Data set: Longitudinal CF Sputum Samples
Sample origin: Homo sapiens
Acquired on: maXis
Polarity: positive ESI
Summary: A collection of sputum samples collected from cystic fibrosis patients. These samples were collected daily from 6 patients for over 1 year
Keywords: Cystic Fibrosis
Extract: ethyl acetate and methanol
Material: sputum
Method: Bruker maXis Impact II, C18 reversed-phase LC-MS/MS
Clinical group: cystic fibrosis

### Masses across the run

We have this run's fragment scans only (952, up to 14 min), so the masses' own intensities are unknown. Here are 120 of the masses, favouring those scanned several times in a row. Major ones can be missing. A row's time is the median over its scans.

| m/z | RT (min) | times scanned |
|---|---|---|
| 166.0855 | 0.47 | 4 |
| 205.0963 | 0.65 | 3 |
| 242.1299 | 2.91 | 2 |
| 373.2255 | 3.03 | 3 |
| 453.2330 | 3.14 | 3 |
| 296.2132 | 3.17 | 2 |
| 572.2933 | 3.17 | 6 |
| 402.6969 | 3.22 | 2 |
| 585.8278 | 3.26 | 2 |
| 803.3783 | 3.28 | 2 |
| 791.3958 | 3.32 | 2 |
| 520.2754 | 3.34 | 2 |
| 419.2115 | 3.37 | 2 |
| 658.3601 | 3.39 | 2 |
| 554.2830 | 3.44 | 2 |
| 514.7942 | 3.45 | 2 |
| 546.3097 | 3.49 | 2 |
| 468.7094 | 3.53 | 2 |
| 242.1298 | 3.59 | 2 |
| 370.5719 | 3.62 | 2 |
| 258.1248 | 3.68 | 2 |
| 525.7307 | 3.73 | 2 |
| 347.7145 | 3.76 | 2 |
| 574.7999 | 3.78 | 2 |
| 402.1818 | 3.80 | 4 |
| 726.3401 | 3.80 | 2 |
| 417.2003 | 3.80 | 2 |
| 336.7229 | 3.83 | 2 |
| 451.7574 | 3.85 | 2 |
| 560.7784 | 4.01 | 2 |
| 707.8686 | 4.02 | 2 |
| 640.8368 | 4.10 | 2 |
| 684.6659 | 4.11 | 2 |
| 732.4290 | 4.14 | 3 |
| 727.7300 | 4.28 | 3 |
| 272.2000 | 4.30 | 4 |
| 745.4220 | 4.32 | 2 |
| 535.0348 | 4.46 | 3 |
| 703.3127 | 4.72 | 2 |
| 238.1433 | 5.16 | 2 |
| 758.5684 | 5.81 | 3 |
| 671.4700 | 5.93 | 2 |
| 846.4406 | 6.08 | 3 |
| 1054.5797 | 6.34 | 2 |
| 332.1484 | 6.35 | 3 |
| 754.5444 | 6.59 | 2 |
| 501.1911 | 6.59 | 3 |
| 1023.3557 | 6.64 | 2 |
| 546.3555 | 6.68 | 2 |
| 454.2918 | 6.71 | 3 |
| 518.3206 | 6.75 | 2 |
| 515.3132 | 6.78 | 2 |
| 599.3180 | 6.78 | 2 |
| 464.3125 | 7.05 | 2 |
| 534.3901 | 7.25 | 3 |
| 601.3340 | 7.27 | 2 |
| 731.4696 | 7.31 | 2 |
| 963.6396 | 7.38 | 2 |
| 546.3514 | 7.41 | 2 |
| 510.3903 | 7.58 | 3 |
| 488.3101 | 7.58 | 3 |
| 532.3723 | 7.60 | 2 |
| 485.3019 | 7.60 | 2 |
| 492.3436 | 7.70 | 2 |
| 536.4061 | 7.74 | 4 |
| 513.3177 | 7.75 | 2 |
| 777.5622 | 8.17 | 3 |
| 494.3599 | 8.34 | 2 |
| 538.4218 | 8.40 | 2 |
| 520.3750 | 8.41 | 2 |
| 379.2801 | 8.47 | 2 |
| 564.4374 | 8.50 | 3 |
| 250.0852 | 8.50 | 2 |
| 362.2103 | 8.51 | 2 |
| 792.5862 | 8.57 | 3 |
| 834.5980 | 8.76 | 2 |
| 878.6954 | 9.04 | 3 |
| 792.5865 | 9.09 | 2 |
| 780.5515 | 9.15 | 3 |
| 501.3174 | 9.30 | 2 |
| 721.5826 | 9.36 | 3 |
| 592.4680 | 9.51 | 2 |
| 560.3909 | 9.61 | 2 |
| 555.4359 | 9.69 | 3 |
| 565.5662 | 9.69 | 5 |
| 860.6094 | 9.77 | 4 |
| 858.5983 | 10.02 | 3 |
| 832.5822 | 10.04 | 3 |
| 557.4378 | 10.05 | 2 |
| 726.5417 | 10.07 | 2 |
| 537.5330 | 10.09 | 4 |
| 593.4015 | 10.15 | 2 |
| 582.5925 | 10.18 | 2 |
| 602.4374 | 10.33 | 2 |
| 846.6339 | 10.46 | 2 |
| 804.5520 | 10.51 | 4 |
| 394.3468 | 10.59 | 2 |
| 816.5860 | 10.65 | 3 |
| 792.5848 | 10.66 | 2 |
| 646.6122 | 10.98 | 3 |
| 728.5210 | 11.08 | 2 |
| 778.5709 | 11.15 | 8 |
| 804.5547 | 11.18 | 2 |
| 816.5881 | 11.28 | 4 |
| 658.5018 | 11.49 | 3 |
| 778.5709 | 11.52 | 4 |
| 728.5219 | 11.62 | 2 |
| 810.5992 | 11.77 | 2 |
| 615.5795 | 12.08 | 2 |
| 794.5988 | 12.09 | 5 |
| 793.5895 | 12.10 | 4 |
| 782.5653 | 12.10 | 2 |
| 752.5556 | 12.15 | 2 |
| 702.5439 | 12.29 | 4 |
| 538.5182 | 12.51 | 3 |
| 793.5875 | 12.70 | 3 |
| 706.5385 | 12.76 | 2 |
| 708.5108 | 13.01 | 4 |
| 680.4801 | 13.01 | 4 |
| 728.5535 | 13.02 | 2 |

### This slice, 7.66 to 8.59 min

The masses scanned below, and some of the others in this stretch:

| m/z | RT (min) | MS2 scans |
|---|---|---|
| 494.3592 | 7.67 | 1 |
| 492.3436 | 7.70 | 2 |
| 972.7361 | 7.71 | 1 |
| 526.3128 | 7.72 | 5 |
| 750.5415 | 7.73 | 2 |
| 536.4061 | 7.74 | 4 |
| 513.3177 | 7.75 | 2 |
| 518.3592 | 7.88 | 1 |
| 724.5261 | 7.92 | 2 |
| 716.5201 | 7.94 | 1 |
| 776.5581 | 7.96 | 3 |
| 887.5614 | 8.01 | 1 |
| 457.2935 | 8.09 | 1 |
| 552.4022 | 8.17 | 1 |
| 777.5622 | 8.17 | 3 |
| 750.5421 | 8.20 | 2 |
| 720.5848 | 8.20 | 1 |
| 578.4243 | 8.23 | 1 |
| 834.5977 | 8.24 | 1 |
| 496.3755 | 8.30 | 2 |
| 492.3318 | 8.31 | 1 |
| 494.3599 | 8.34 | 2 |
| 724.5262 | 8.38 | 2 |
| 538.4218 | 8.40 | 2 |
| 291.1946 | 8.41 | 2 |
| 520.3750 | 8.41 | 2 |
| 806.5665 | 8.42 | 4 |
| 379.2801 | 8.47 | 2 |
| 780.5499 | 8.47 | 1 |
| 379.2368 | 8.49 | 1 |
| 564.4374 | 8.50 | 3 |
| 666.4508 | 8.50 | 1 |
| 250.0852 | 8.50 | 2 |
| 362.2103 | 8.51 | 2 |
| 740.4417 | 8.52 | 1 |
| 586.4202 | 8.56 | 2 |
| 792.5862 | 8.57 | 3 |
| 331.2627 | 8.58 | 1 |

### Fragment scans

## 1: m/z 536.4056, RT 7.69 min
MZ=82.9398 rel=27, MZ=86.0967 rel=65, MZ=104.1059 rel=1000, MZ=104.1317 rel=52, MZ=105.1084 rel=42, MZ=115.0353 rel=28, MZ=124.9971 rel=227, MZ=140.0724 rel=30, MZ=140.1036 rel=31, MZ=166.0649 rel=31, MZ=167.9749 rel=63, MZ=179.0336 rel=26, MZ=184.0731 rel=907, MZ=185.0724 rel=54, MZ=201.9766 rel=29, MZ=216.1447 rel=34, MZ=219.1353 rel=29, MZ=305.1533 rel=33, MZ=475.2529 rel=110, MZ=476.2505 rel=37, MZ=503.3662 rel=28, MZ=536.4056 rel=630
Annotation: Composition C28H59NO6P+; not identified further. A better scan would help confirm this.

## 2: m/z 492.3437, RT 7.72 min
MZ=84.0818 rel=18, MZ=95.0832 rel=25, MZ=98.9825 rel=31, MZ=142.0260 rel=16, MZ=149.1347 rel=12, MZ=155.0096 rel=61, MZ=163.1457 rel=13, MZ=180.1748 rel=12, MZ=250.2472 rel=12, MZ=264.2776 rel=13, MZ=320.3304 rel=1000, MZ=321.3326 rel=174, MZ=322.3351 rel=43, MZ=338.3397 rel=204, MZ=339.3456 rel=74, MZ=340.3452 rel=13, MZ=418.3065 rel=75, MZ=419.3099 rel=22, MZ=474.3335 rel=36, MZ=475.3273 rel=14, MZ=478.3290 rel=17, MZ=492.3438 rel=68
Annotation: Composition C25H51NO6P+; not identified further.

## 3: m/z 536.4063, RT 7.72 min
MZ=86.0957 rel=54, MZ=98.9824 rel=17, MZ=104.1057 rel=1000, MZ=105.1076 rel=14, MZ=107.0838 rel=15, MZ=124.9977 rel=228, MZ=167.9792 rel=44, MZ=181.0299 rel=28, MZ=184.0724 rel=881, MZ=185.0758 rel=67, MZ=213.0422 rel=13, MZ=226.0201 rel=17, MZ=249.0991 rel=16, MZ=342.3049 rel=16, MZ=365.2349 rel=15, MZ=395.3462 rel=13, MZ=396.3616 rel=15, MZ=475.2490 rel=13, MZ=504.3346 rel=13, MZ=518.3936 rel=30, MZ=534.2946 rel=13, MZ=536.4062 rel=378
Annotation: Ion C28H59NO6P+, likely [M+H]+ of C28H58NO6P; structure open. Class: Glycerophospholipids. A better scan would help confirm this.
Peaks: m/z 86.0957 C5H12N+; m/z 104.1057 C5H14NO+; m/z 536.4062 C28H59NO6P+ precursor

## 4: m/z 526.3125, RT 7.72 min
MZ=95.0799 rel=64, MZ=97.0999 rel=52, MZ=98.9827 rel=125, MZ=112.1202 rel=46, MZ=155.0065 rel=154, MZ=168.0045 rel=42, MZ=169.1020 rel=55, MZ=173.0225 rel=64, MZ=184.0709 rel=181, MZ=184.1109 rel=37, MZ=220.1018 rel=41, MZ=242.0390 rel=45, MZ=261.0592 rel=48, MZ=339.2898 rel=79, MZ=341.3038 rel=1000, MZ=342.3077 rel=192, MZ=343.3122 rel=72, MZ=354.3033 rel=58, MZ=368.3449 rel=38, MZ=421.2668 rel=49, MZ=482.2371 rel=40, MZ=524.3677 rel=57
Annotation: Composition C24H49NO9P+; not identified further.
Peaks: m/z 97.0999 C7H13+; m/z 98.9827 H4O4P+; m/z 168.0045 C3H7NO5P+; m/z 341.3038 C21H41O3+ (C3H8NO6P lost); m/z 421.2668 C21H42O6P+ (C3H7NO3 lost)

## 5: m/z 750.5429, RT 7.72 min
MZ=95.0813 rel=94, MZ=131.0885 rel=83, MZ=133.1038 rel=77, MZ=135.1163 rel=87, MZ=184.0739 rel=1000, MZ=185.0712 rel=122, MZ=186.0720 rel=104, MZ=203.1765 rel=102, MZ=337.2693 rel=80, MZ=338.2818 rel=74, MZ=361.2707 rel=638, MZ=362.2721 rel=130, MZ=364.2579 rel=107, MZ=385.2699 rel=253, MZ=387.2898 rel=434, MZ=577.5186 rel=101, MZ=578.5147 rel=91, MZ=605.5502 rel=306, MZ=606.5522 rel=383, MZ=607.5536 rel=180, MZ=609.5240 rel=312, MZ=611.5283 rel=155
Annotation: Composition C43H77NO7P+; not identified further. Class: Glycerophospholipids.
Peaks: m/z 135.1163 C10H15+; m/z 338.2818 C24H36N+; m/z 361.2707 C23H37O3+; m/z 364.2579 C18H39NO4P+; m/z 387.2898 C28H37N+•; m/z 577.5186 C40H67NO+•; m/z 605.5502 C42H71NO+•

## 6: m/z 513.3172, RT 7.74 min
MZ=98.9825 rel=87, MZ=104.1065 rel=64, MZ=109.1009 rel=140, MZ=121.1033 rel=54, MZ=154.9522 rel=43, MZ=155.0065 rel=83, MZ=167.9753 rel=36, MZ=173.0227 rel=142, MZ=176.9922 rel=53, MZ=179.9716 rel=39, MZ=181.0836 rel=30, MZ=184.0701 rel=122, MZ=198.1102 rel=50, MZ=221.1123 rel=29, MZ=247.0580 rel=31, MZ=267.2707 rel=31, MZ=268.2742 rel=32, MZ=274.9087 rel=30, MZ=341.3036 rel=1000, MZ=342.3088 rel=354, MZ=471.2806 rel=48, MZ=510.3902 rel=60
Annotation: Tentatively the lipid LPG 18:0 (C24H49O9P, [M+H]+). A better scan would help confirm this.
Peaks: m/z 98.9825 H4O4P+; m/z 109.1009 C8H13+; m/z 341.3036 C21H41O3+ (C3H9O6P lost)

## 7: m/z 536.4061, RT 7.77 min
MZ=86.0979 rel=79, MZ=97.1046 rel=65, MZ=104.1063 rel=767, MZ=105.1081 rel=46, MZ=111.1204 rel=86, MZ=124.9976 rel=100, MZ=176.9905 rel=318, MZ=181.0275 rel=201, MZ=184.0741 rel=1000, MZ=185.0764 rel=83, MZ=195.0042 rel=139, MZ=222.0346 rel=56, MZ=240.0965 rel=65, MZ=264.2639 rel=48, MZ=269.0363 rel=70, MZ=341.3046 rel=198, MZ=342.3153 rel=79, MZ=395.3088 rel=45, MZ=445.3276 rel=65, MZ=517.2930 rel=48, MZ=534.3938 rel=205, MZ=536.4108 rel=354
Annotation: Composition C28H59NO6P+; not identified further. A better scan would help confirm this.

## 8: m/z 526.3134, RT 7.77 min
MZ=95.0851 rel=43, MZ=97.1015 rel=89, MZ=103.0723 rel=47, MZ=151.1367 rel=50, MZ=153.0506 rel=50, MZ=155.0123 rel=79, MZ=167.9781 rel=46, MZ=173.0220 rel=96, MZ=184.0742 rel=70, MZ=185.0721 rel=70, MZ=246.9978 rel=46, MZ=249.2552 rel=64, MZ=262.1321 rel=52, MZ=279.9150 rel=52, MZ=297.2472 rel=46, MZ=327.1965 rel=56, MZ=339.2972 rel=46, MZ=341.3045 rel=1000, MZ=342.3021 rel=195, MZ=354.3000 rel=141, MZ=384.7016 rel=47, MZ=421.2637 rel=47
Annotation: Composition C24H49NO9P+; not identified further.

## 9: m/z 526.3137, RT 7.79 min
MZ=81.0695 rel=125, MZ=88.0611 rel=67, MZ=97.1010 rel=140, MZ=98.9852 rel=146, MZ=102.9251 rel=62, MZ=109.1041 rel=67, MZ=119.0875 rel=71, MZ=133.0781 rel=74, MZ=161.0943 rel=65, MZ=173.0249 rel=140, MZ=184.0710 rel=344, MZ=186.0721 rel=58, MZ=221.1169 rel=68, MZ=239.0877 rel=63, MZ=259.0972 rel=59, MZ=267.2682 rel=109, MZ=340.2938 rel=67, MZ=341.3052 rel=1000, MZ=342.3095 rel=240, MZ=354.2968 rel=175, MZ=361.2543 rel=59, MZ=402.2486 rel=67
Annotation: Composition C24H49NO9P+; not identified further.

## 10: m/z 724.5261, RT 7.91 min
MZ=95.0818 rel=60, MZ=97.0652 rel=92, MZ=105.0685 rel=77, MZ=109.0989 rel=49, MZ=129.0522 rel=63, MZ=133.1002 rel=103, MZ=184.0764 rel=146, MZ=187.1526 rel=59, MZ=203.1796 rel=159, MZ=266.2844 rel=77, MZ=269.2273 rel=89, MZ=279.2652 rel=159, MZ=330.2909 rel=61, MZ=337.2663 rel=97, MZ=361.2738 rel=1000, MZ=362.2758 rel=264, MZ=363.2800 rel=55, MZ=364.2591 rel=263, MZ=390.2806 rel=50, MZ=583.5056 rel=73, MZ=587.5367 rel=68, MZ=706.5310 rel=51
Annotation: Composition C41H75NO7P+; not identified further. Class: Glycerophospholipids.
Peaks: m/z 105.0685 C8H9+; m/z 133.1002 C10H13+; m/z 279.2652 C19H35O+; m/z 361.2738 C26H35N+•; m/z 364.2591 C18H39NO4P+; m/z 583.5056 C39H67O3+ (C2H8NO4P lost); m/z 587.5367 C39H71O3+ (C2H4NO4P lost)

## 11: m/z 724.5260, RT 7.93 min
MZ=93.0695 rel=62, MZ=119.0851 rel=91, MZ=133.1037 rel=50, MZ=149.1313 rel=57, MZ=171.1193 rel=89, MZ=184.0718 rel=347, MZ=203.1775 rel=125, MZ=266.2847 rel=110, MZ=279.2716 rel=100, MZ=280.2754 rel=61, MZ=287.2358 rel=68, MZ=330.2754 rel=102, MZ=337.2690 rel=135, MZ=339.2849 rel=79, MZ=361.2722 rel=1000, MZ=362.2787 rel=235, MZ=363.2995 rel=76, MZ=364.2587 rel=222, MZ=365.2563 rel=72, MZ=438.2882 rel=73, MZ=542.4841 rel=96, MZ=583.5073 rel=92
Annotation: Composition C41H75NO7P+; not identified further.
Peaks: m/z 93.0695 C7H9+; m/z 119.0851 C9H11+; m/z 149.1313 C11H17+; m/z 203.1775 C15H23+; m/z 287.2358 C20H31O+; m/z 330.2754 C22H36NO+; m/z 361.2722 C23H37O3+; m/z 362.2787 C19H41NO3P+; m/z 363.2995 C20H44O3P+; m/z 364.2587 C18H39NO4P+

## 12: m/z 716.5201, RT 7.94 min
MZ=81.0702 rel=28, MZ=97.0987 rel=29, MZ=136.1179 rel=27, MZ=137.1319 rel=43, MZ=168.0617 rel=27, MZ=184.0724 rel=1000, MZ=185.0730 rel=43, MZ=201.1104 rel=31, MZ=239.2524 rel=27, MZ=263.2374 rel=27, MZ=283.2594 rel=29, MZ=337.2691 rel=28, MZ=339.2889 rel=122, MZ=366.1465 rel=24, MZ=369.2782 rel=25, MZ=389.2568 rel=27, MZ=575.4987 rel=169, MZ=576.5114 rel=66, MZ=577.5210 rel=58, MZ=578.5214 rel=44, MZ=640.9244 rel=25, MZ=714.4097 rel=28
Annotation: Composition C39H75NO8P+; not identified further. Class: Glycerophospholipids.
Peaks: m/z 137.1319 C10H17+; m/z 339.2889 C24H37N+•; m/z 575.4987 C37H67O4+ (C2H8NO4P lost)

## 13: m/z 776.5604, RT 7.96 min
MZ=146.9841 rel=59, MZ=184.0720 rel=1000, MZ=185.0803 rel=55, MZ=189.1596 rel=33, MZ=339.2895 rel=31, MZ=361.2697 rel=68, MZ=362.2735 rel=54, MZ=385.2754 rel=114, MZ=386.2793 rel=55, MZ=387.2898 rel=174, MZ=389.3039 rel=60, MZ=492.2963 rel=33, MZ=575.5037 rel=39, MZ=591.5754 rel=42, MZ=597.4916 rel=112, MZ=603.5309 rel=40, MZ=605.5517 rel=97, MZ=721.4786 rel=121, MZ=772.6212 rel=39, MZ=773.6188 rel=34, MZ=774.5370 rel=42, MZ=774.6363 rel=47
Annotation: Ion formula probably C45H79NO7P+.
Peaks: m/z 146.9841 C4H4O4P+; m/z 185.0803 C9H13O4+; m/z 361.2697 C23H37O3+; m/z 387.2898 C28H37N+•; m/z 603.5309 C39H71O4+ (C6H8NO3P lost)

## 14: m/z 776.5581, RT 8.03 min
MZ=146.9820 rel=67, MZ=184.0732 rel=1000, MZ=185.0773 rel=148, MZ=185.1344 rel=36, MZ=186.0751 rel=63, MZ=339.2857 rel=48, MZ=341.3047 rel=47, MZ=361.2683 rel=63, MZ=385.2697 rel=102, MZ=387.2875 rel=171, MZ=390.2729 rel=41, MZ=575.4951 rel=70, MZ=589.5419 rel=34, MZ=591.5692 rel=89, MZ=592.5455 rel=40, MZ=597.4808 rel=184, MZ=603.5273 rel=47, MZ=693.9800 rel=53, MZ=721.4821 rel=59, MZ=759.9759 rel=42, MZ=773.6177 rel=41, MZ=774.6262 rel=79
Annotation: Ion formula probably C45H79NO7P+.

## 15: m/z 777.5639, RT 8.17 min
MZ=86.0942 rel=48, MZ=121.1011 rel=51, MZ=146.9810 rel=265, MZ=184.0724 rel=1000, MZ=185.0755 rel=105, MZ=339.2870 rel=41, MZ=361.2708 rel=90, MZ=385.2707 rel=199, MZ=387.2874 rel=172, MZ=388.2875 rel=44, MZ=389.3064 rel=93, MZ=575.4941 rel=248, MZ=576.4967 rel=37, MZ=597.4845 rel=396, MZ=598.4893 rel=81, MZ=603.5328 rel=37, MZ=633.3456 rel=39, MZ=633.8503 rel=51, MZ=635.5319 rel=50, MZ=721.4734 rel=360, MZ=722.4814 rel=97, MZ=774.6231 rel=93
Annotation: Tentatively the lipid PE O-40:7 (C45H78NO7P, [M+H]+). The selected precursor is its M+1 isotope peak.

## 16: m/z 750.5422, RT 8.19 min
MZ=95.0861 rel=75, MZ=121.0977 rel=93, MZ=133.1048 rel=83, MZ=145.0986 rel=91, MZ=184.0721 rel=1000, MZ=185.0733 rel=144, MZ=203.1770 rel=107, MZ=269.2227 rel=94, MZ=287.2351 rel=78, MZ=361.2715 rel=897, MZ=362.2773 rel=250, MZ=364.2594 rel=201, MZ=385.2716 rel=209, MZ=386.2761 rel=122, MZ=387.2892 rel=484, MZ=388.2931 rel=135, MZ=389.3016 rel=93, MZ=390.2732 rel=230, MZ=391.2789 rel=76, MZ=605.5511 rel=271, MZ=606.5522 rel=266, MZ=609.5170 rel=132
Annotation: Composition C43H77NO7P+; not identified further. Class: Glycerophospholipids. A better scan would help confirm this.
Peaks: m/z 203.1770 C15H23+; m/z 287.2351 C20H31O+; m/z 361.2715 C23H37O3+; m/z 385.2716 C25H37O3+; m/z 387.2892 C28H37N+•; m/z 389.3016 C25H41O3+; m/z 390.2732 C20H41NO4P+; m/z 605.5511 C42H71NO+•

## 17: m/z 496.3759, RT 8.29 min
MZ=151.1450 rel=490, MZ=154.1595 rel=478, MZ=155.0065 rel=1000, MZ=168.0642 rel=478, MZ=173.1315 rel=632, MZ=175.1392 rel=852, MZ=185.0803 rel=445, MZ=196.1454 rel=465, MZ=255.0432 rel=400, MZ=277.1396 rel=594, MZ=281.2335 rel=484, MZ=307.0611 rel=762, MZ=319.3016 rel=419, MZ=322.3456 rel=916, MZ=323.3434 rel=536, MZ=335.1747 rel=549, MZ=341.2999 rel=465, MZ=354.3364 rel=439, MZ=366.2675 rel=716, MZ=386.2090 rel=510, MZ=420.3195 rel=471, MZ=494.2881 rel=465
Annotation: Composition C25H55NO6P+; not identified further. A better scan would help confirm this.

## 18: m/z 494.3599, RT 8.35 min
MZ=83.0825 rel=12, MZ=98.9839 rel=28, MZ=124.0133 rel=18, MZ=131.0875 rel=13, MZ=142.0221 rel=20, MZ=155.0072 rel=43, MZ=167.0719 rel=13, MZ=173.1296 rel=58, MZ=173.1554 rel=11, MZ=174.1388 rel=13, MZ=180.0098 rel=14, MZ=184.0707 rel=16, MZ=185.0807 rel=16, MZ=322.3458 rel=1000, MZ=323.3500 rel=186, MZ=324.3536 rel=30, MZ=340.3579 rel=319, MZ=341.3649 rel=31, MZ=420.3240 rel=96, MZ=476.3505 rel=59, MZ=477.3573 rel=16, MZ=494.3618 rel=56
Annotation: Lipid LPE O-20:1 (C25H52NO6P, [M+H]+), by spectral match.
Peaks: m/z 322.3458 C22H44N+ (C3H9O6P lost); m/z 494.3618 C25H53NO6P+ precursor

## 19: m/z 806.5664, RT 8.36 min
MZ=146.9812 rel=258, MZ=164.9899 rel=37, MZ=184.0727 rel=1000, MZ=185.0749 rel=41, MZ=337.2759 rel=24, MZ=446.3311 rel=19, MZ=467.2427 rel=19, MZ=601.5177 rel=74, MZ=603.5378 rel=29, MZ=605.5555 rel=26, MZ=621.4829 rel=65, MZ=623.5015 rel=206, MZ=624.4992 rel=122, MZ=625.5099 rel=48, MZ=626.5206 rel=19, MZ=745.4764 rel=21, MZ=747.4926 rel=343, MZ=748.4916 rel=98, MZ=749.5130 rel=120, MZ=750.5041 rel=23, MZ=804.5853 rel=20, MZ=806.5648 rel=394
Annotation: Ion C46H81NO8P+, likely [M+H]+ of C46H80NO8P; structure open. Class: Glycerophospholipids.
Peaks: m/z 625.5099 C34H74O7P+ (C12H7NO lost); m/z 747.4926 C43H72O8P+ (C3H9N lost); m/z 806.5648 C46H81NO8P+ precursor

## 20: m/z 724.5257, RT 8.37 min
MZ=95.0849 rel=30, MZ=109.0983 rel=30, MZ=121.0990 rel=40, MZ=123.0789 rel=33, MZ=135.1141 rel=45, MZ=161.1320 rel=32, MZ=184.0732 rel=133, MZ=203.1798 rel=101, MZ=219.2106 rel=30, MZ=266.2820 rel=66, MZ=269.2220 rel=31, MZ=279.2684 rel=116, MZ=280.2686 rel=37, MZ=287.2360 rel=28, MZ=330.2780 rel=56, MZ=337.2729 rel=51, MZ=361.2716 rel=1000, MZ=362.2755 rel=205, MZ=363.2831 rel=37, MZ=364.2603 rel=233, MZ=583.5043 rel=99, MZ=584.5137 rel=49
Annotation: Composition C41H75NO7P+; not identified further.
Peaks: m/z 266.2820 C18H36N+; m/z 330.2780 C22H36NO+; m/z 361.2716 C23H37O3+; m/z 364.2603 C25H34NO+; m/z 583.5043 C39H67O3+ (C2H8NO4P lost); m/z 584.5137 C35H71NO3P+ (C6H4O4 lost)

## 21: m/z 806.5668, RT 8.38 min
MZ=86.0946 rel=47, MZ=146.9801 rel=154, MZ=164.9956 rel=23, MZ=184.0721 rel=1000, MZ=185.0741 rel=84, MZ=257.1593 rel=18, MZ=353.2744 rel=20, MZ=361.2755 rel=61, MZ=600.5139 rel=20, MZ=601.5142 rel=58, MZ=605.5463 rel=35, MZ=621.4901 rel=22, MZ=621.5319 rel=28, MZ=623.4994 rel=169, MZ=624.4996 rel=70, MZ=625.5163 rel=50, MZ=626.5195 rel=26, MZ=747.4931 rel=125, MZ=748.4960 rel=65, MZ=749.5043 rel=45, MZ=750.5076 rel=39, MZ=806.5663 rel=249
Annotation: Ion C46H81NO8P+, likely [M+H]+ of C46H80NO8P; structure open.
Peaks: m/z 601.5142 C39H69O4+; m/z 623.4994 C41H67O4+ (C5H14NO4P lost); m/z 625.5163 C41H69O4+ (C5H12NO4P lost); m/z 747.4931 C43H72O8P+ (C3H9N lost); m/z 749.5043 C43H74O8P+ (C3H7N lost); m/z 806.5663 C46H81NO8P+ precursor

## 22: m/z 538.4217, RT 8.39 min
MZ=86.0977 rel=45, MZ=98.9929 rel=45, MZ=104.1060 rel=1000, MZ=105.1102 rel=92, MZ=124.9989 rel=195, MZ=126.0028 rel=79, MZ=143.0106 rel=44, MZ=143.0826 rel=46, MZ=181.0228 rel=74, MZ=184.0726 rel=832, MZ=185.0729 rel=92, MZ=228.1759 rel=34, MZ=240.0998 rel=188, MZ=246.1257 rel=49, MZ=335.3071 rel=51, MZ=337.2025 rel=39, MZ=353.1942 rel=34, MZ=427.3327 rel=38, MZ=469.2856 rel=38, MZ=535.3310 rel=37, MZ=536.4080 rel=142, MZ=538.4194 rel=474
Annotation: Tentatively the lipid LPC O-20:0 (C28H60NO6P, [M+H]+). A better scan would help confirm this.
Peaks: m/z 104.1060 C5H14NO+; m/z 124.9989 C2H6O4P+; m/z 538.4194 C28H61NO6P+ precursor

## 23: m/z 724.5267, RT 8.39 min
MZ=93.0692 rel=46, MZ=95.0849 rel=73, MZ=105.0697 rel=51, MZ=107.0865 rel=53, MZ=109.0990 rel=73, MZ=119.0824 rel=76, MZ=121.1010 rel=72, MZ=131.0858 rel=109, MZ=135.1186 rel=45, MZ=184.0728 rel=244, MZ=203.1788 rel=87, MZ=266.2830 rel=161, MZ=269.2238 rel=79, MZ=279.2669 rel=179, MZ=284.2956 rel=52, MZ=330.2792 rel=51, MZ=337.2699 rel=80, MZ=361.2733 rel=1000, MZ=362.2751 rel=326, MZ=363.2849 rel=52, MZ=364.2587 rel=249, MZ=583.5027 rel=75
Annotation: Composition C41H75NO7P+; not identified further.
Peaks: m/z 93.0692 C7H9+; m/z 95.0849 C7H11+; m/z 105.0697 C8H9+; m/z 121.1010 C9H13+; m/z 203.1788 C15H23+; m/z 266.2830 C18H36N+; m/z 269.2238 C20H29+; m/z 279.2669 C19H35O+; m/z 337.2699 C21H37O3+; m/z 361.2733 C26H35N+•; m/z 364.2587 C18H39NO4P+; m/z 583.5027 C39H67O3+ (C2H8NO4P lost)

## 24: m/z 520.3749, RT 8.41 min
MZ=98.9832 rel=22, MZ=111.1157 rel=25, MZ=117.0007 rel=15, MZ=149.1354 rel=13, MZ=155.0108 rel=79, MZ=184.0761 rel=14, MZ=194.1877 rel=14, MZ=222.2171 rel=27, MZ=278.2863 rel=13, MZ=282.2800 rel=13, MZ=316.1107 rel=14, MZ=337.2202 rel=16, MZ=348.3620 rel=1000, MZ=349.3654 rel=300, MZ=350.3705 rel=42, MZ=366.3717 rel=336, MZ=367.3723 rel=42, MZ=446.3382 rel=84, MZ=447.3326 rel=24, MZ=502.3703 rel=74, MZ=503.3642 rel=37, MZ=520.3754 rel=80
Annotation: Ion formula probably C27H55NO6P+. A better scan would help confirm this.

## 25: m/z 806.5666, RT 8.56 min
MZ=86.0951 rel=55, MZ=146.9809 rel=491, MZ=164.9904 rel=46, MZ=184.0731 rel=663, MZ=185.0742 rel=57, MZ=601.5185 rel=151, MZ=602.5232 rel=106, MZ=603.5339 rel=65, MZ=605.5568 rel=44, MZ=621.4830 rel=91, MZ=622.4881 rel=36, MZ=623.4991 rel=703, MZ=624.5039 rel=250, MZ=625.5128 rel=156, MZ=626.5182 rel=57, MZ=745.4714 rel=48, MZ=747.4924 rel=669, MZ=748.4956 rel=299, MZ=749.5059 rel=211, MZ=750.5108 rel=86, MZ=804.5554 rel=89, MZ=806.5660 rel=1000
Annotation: Ion C46H81NO8P+, likely [M+H]+ of C46H80NO8P; structure open.
Peaks: m/z 86.0951 C5H12N+; m/z 601.5185 C42H67NO+•; m/z 747.4924 C43H72O8P+ (C3H9N lost); m/z 749.5059 C43H74O8P+ (C3H7N lost); m/z 806.5660 C46H81NO8P+ precursor

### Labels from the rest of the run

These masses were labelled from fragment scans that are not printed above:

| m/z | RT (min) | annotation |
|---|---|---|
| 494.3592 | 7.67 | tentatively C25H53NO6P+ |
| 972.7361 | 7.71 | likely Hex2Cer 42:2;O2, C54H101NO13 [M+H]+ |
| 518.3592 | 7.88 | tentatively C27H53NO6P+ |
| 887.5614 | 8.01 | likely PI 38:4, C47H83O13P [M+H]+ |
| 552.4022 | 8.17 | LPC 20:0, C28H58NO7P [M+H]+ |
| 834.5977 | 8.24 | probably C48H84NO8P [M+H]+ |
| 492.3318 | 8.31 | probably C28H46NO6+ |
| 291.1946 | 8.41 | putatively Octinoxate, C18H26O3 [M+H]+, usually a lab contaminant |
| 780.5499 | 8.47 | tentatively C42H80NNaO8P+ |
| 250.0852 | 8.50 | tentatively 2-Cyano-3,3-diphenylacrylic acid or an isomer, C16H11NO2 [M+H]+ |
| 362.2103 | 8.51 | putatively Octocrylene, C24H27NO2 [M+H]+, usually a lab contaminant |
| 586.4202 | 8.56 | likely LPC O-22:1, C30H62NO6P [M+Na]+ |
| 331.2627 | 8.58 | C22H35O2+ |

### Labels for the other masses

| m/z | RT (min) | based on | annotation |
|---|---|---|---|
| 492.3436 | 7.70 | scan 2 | probably C25H51NO6P+ |
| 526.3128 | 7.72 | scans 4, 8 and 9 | C24H49NO9P+ |
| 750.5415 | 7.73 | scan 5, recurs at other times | C43H77NO7P+ (perhaps background, or a peak's tail) |
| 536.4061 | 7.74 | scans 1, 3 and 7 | probably C28H58NO6P [M+H]+ |
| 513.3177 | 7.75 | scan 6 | tentatively LPG 18:0, C24H49O9P [M+H]+ |
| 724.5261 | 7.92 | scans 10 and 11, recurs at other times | C41H75NO7P+ (perhaps background, or a peak's tail) |
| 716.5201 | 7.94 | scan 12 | C39H75NO8P+ |
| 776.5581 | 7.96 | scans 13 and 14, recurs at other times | tentatively C45H79NO7P+ (perhaps background, or a peak's tail) |
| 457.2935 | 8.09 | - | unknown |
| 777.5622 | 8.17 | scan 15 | perhaps an isotope peak of C45H79NO7P+ |
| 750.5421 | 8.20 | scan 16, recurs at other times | probably C43H77NO7P+ (perhaps background, or a peak's tail) |
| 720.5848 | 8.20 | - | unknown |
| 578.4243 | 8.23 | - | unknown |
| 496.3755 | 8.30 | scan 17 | probably C25H55NO6P+ |
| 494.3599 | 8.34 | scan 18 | putatively LPE O-20:1, C25H52NO6P [M+H]+ |
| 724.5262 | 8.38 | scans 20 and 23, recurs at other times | C41H75NO7P+ (perhaps background, or a peak's tail) |
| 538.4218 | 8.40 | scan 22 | tentatively LPC O-20:0, C28H60NO6P [M+H]+ |
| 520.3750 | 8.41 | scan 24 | tentatively C27H55NO6P+ |
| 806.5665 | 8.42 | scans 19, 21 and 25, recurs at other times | probably C46H80NO8P [M+H]+ (perhaps background, or a peak's tail) |
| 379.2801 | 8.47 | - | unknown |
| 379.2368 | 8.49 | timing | probably [M+NH4]+ of the molecule that gives 362.2103 (putatively Octocrylene), usually a lab contaminant |
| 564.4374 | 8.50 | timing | probably [M+H]+ of the molecule that gives 586.4202 (likely LPC O-22:1) |
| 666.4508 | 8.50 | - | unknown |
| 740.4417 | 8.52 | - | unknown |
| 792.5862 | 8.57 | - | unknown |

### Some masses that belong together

- At 8.51 min, 2 masses probably come from one molecule, putatively Octocrylene (C24H27NO2), usually a lab contaminant: 362.2103 [M+H]+ and 379.2368 [M+NH4]+.
- At 8.56 min, 2 masses probably come from one molecule, likely LPC O-22:1 (C30H62NO6P): 586.4202 [M+Na]+ and 564.4374 [M+H]+.